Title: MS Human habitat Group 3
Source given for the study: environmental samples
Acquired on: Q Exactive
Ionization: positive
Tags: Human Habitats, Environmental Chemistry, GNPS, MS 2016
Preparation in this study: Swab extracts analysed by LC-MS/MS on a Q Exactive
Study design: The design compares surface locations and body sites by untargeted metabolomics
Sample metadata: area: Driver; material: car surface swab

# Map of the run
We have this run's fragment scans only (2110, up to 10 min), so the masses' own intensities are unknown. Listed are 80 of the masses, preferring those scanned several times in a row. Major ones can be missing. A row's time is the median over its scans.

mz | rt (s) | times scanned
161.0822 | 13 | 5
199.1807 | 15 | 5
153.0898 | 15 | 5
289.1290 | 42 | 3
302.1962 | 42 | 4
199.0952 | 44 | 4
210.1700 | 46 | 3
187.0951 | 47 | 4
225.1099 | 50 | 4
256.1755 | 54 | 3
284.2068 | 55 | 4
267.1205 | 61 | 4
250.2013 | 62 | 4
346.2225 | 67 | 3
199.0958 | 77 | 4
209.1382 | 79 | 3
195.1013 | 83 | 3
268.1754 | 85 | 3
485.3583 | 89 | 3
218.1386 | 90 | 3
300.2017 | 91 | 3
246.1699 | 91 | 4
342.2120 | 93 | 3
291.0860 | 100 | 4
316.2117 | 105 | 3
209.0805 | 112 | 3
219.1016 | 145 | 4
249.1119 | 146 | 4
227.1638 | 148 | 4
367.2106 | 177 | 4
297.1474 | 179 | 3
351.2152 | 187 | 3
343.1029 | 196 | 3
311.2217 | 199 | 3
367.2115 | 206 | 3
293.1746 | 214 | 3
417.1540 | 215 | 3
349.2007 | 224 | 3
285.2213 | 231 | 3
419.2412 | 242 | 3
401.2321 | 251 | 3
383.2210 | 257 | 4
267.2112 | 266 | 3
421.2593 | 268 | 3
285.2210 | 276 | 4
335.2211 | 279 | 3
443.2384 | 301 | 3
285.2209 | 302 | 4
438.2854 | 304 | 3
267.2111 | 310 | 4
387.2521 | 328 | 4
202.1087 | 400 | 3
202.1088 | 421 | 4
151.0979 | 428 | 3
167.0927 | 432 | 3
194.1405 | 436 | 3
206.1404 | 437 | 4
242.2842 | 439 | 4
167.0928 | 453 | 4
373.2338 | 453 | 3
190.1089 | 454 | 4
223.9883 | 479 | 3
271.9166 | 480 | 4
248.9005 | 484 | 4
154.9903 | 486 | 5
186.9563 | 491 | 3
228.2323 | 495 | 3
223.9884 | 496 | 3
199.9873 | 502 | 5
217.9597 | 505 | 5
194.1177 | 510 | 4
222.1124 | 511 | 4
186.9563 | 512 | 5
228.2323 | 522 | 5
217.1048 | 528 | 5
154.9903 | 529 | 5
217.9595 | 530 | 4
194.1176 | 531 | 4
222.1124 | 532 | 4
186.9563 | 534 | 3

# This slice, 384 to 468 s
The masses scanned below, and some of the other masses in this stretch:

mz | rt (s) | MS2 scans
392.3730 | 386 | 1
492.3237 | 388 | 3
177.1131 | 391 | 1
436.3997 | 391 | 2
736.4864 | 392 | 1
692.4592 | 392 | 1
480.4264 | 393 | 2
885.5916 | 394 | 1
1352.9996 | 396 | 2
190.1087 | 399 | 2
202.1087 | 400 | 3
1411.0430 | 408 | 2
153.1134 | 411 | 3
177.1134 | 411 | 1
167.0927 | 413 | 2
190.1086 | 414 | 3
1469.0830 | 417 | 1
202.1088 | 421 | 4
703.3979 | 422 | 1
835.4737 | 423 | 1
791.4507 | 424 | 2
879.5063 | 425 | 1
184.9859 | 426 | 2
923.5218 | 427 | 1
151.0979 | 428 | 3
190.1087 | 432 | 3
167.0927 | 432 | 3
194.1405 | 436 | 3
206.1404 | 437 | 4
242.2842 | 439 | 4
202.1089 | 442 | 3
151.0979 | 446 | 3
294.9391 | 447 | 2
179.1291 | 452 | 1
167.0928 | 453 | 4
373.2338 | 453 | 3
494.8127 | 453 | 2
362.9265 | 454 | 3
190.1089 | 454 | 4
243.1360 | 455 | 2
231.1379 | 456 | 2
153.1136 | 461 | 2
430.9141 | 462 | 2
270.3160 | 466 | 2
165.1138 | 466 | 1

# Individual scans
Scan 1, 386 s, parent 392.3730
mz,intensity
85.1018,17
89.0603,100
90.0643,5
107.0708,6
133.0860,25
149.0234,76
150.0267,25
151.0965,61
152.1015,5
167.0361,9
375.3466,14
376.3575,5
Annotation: Ion formula probably C22H50NO4+.
Peaks: 375.3466 = C22H47O4+ (NH3 lost); 151.0965 = C6H15O4+; 107.0708 = C4H11O3+; 85.1018 = C6H13+
Chance of each structure for C22H46O4 [M+NH4]+: 2-[2-(2-hexadecoxyethoxy)ethoxy]ethanol, CCCCCCCCCCCCCCCCOCCOCCOCCO (0.23); something else (0.77)

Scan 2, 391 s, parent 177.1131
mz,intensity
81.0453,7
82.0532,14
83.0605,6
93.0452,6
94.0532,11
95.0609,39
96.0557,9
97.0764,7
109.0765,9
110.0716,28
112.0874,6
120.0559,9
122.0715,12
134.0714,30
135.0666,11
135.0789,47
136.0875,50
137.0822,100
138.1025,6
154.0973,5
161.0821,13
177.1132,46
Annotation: Composition C9H13N4+; not identified further.
Peaks: 177.1132 = C9H13N4+ precursor; 161.0821 = C8H9N4+ (CH4 lost); 138.1025 = C7H12N3+ (C2HN lost); 137.0822 = C6H9N4+ (C3H4 lost); 136.0875 = C7H10N3+ (C2H3N lost); 135.0789 = C7H9N3+•; 135.0666 = C6H7N4+ (C3H6 lost); 134.0714 = C7H8N3+ (C2H5N lost); 122.0715 = C6H8N3+ (C3H5N lost); 120.0559 = C6H6N3+ (C3H7N lost); 112.0874 = C5H10N3+ (C4H3N lost); 110.0716 = C5H8N3+ (C4H5N lost); 109.0765 = C6H9N2+ (C3H4N2 lost); 97.0764 = C5H9N2+ (C4H4N2 lost); 96.0557 = C4H6N3+ (C5H7N lost); 95.0609 = C5H7N2+ (C4H6N2 lost); 94.0532 = C5H6N2+•; 93.0452 = C5H5N2+ (C4H8N2 lost); 83.0605 = C4H7N2+ (C5H6N2 lost); 81.0453 = C4H5N2+ (C5H8N2 lost)

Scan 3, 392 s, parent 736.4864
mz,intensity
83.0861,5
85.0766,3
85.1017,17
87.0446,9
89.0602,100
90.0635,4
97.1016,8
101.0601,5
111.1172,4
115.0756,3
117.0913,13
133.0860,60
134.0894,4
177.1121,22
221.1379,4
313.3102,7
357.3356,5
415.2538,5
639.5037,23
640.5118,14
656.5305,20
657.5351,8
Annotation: Tentatively CCCCCCCCCCCCCCCCOCCOCCOCCOCCOCCOCCOCCOCCOCCOS(=O)(=O)O or a related isomer (C34H70O13S, [M+NH4]+).
Peaks: 639.5037 = C34H71O10+ (H3NO3S lost); 415.2538 = C18H39O10+; 357.3356 = C22H45O3+; 313.3102 = C20H41O2+; 221.1379 = C10H21O5+; 177.1121 = C8H17O4+; 133.0860 = C6H13O3+; 117.0913 = C6H13O2+; 101.0601 = C5H9O2+; 97.1016 = C7H13+; 89.0602 = C4H9O2+; 87.0446 = C4H7O2+; 85.1017 = C6H13+; 83.0861 = C6H11+

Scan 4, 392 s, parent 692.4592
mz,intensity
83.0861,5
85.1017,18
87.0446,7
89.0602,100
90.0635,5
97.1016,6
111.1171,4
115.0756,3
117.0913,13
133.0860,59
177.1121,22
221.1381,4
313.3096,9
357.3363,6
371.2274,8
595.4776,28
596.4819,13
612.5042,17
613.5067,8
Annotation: Ion formula probably C35H66NO12+. This spectrum alone may not be enough to confirm it.
Peaks: 371.2274 = C16H35O9+; 357.3363 = C22H45O3+; 313.3096 = C20H41O2+; 221.1381 = C10H21O5+; 177.1121 = C8H17O4+; 133.0860 = C6H13O3+; 117.0913 = C6H13O2+; 97.1016 = C7H13+; 89.0602 = C4H9O2+; 87.0446 = C4H7O2+; 85.1017 = C6H13+; 83.0861 = C6H11+
Chance of each structure for C35H62O12 [M+NH4]+: CCCCCCCCc1ccc(OCCOCCOCCOCCOCCOCCOCCOCCOCCOCCC(=O)O)cc1 (0.12); CCCCCCCCc1ccc(OCCOCCOCCOCCOCCOCCOCCOCCOCCOCC(=O)OC)cc1 (0.04); something else (0.84)

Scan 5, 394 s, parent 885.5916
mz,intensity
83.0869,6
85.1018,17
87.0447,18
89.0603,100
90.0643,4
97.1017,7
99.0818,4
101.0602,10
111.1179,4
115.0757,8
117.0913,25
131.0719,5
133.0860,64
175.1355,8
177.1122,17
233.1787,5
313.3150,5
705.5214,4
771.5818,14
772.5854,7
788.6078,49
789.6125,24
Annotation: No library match. No confident formula. Low-mass fragments fit 133.0860 C6H13O3+, 117.0913 C6H13O2+, 115.0757 C6H11O2+, 101.0602 C5H9O2+, 97.1017 C7H13+, 89.0603 C4H9O2+, 87.0447 C4H7O2+, 85.1018 C6H13+. Commonly read as 133.0860 (polyethylene glycol unit), 89.0603 (polyethylene glycol unit), though other structures fit.

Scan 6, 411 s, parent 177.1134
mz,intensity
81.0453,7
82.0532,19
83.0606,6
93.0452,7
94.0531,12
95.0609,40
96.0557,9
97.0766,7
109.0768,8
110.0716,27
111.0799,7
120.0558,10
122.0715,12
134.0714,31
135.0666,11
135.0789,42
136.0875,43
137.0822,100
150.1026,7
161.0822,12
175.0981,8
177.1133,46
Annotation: Composition C9H13N4+; not identified further.
Peaks: 177.1133 = C9H13N4+ precursor; 161.0822 = C8H9N4+ (CH4 lost); 150.1026 = C8H12N3+ (HCN lost); 137.0822 = C6H9N4+ (C3H4 lost); 136.0875 = C7H10N3+ (C2H3N lost); 135.0789 = C7H9N3+•; 135.0666 = C6H7N4+ (C3H6 lost); 134.0714 = C7H8N3+ (C2H5N lost); 122.0715 = C6H8N3+ (C3H5N lost); 120.0558 = C6H6N3+ (C3H7N lost); 110.0716 = C5H8N3+ (C4H5N lost); 109.0768 = C6H9N2+ (C3H4N2 lost); 97.0766 = C5H9N2+ (C4H4N2 lost); 96.0557 = C4H6N3+ (C5H7N lost); 95.0609 = C5H7N2+ (C4H6N2 lost); 94.0531 = C5H6N2+•; 93.0452 = C5H5N2+ (C4H8N2 lost); 83.0606 = C4H7N2+ (C5H6N2 lost); 81.0453 = C4H5N2+ (C5H8N2 lost)

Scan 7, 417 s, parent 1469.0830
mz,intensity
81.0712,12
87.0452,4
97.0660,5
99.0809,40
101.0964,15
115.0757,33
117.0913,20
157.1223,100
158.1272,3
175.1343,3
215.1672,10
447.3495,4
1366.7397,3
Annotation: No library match. No confident formula. Low-mass fragments fit 157.1223 C9H17O2+, 117.0913 C6H13O2+, 115.0757 C6H11O2+, 101.0964 C6H13O+, 99.0809 C6H11O+.

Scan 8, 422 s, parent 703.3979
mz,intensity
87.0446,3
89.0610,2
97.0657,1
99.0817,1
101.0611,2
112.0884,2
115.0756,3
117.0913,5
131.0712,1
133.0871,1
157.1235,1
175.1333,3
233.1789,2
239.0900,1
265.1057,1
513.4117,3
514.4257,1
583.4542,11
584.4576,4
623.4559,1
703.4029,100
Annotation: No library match. No confident formula. Low-mass fragments fit 117.0913 C6H13O2+, 115.0756 C6H11O2+, 87.0446 C4H7O2+.

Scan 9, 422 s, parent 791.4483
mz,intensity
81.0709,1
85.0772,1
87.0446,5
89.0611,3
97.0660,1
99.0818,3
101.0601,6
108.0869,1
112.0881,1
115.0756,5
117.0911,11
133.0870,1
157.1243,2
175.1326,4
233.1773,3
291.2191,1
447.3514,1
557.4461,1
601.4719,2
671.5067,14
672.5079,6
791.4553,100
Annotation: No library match. No confident formula. Low-mass fragments fit 117.0911 C6H13O2+, 115.0756 C6H11O2+, 101.0601 C5H9O2+, 87.0446 C4H7O2+.

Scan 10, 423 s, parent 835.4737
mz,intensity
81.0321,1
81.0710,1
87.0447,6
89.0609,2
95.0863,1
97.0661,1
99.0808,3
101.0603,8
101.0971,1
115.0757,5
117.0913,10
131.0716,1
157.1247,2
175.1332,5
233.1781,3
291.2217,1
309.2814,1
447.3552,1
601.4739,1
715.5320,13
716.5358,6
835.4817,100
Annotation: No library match. No confident formula. Low-mass fragments fit 117.0913 C6H13O2+, 115.0757 C6H11O2+, 101.0603 C5H9O2+, 99.0808 C6H11O+, 87.0447 C4H7O2+.

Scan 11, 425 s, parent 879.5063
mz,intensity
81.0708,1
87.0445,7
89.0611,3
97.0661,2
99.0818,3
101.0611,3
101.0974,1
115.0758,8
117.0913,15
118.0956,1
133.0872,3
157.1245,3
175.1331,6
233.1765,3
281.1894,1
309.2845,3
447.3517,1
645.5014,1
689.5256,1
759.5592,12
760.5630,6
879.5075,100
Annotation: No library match. No confident formula. Low-mass fragments fit 117.0913 C6H13O2+, 115.0758 C6H11O2+, 87.0445 C4H7O2+.

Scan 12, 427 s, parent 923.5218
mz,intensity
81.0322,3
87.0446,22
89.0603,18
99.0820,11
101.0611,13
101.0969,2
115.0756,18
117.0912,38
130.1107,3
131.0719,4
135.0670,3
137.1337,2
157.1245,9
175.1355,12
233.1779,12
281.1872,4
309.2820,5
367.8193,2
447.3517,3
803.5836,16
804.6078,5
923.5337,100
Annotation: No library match. No confident formula. Low-mass fragments fit 117.0912 C6H13O2+, 115.0756 C6H11O2+, 101.0969 C6H13O+, 89.0603 C4H9O2+, 87.0446 C4H7O2+. Commonly read as 89.0603 (polyethylene glycol unit), though other structures fit.

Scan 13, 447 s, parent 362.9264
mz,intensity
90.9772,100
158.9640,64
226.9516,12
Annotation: Likely salt cluster ion.

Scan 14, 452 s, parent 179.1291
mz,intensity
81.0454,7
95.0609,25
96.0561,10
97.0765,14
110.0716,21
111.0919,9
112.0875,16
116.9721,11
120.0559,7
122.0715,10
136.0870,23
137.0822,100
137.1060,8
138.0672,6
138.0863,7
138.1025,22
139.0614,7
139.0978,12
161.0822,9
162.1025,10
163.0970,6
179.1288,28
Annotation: Composition C9H15N4+; not identified further.
Peaks: 179.1288 = C9H15N4+ precursor; 163.0970 = C8H11N4+ (CH4 lost); 162.1025 = C9H12N3+ (NH3 lost); 139.0978 = C6H11N4+ (C3H4 lost); 138.1025 = C7H12N3+ (C2H3N lost); 137.0822 = C6H9N4+ (C3H6 lost); 136.0870 = C7H10N3+ (C2H5N lost); 122.0715 = C6H8N3+ (C3H7N lost); 120.0559 = C6H6N3+ (C3H9N lost); 112.0875 = C5H10N3+ (C4H5N lost); 111.0919 = C6H11N2+ (C3H4N2 lost); 110.0716 = C5H8N3+ (C4H7N lost); 97.0765 = C5H9N2+ (C4H6N2 lost); 96.0561 = C4H6N3+ (C5H9N lost); 95.0609 = C5H7N2+ (C4H8N2 lost); 81.0454 = C4H5N2+ (C5H10N2 lost)

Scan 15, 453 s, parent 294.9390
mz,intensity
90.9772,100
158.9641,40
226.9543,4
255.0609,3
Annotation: Likely salt cluster ion.

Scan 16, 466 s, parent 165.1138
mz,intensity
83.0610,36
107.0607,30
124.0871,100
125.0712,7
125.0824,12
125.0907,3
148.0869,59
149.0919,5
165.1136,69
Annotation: Composition C8H13N4+; not identified further.
Peaks: 165.1136 = C8H13N4+ precursor; 148.0869 = C8H10N3+ (NH3 lost); 125.0824 = C5H9N4+ (C3H4 lost); 124.0871 = C6H10N3+ (C2H3N lost); 107.0607 = C6H7N2+ (C2H6N2 lost); 83.0610 = C4H7N2+ (C4H6N2 lost)

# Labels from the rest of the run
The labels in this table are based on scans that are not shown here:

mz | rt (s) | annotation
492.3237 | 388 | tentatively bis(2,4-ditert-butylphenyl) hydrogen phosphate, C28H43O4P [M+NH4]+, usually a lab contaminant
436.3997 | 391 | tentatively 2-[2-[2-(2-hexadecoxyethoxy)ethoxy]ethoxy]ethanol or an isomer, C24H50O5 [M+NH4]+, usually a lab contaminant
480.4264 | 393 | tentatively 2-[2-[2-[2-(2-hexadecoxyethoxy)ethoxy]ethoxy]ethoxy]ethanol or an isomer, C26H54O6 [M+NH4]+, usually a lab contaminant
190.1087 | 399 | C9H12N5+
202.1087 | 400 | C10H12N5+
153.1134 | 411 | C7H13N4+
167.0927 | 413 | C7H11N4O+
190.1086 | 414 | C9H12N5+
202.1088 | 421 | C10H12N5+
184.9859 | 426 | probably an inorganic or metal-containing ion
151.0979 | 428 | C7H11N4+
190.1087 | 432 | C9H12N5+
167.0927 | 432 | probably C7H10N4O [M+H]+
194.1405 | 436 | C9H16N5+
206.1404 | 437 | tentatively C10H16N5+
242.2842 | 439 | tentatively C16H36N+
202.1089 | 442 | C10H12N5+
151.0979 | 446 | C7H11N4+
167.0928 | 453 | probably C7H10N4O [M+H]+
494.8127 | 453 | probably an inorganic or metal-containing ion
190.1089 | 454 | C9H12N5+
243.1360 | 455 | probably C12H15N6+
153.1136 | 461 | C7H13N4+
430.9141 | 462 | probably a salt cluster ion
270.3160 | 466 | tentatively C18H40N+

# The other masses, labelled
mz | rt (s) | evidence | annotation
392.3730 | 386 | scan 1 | tentatively C22H50NO4+, in a PEG-type series, so probably a contaminant
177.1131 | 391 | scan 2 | C9H13N4+
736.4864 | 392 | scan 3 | tentatively CCCCCCCCCCCCCCCCOCCOCCOCCOCCOCCOCCOCCOCCOCCOS(=O)(=O)O or an isomer, C34H70O13S [M+NH4]+, usually a lab contaminant
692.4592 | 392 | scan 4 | tentatively C35H66NO12+, in a PEG-type series, so probably a contaminant
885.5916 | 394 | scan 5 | unassigned
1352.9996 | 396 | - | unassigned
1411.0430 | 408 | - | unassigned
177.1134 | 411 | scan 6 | C9H13N4+
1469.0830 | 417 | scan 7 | unassigned
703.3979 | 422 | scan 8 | unassigned
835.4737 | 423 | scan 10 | unassigned
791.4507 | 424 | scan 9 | unassigned
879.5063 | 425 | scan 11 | unassigned
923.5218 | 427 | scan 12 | unassigned
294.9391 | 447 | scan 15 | probably a salt cluster ion
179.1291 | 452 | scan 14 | C9H15N4+
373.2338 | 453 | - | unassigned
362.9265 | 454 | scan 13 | probably a salt cluster ion
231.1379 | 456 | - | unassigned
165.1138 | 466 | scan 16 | C8H13N4+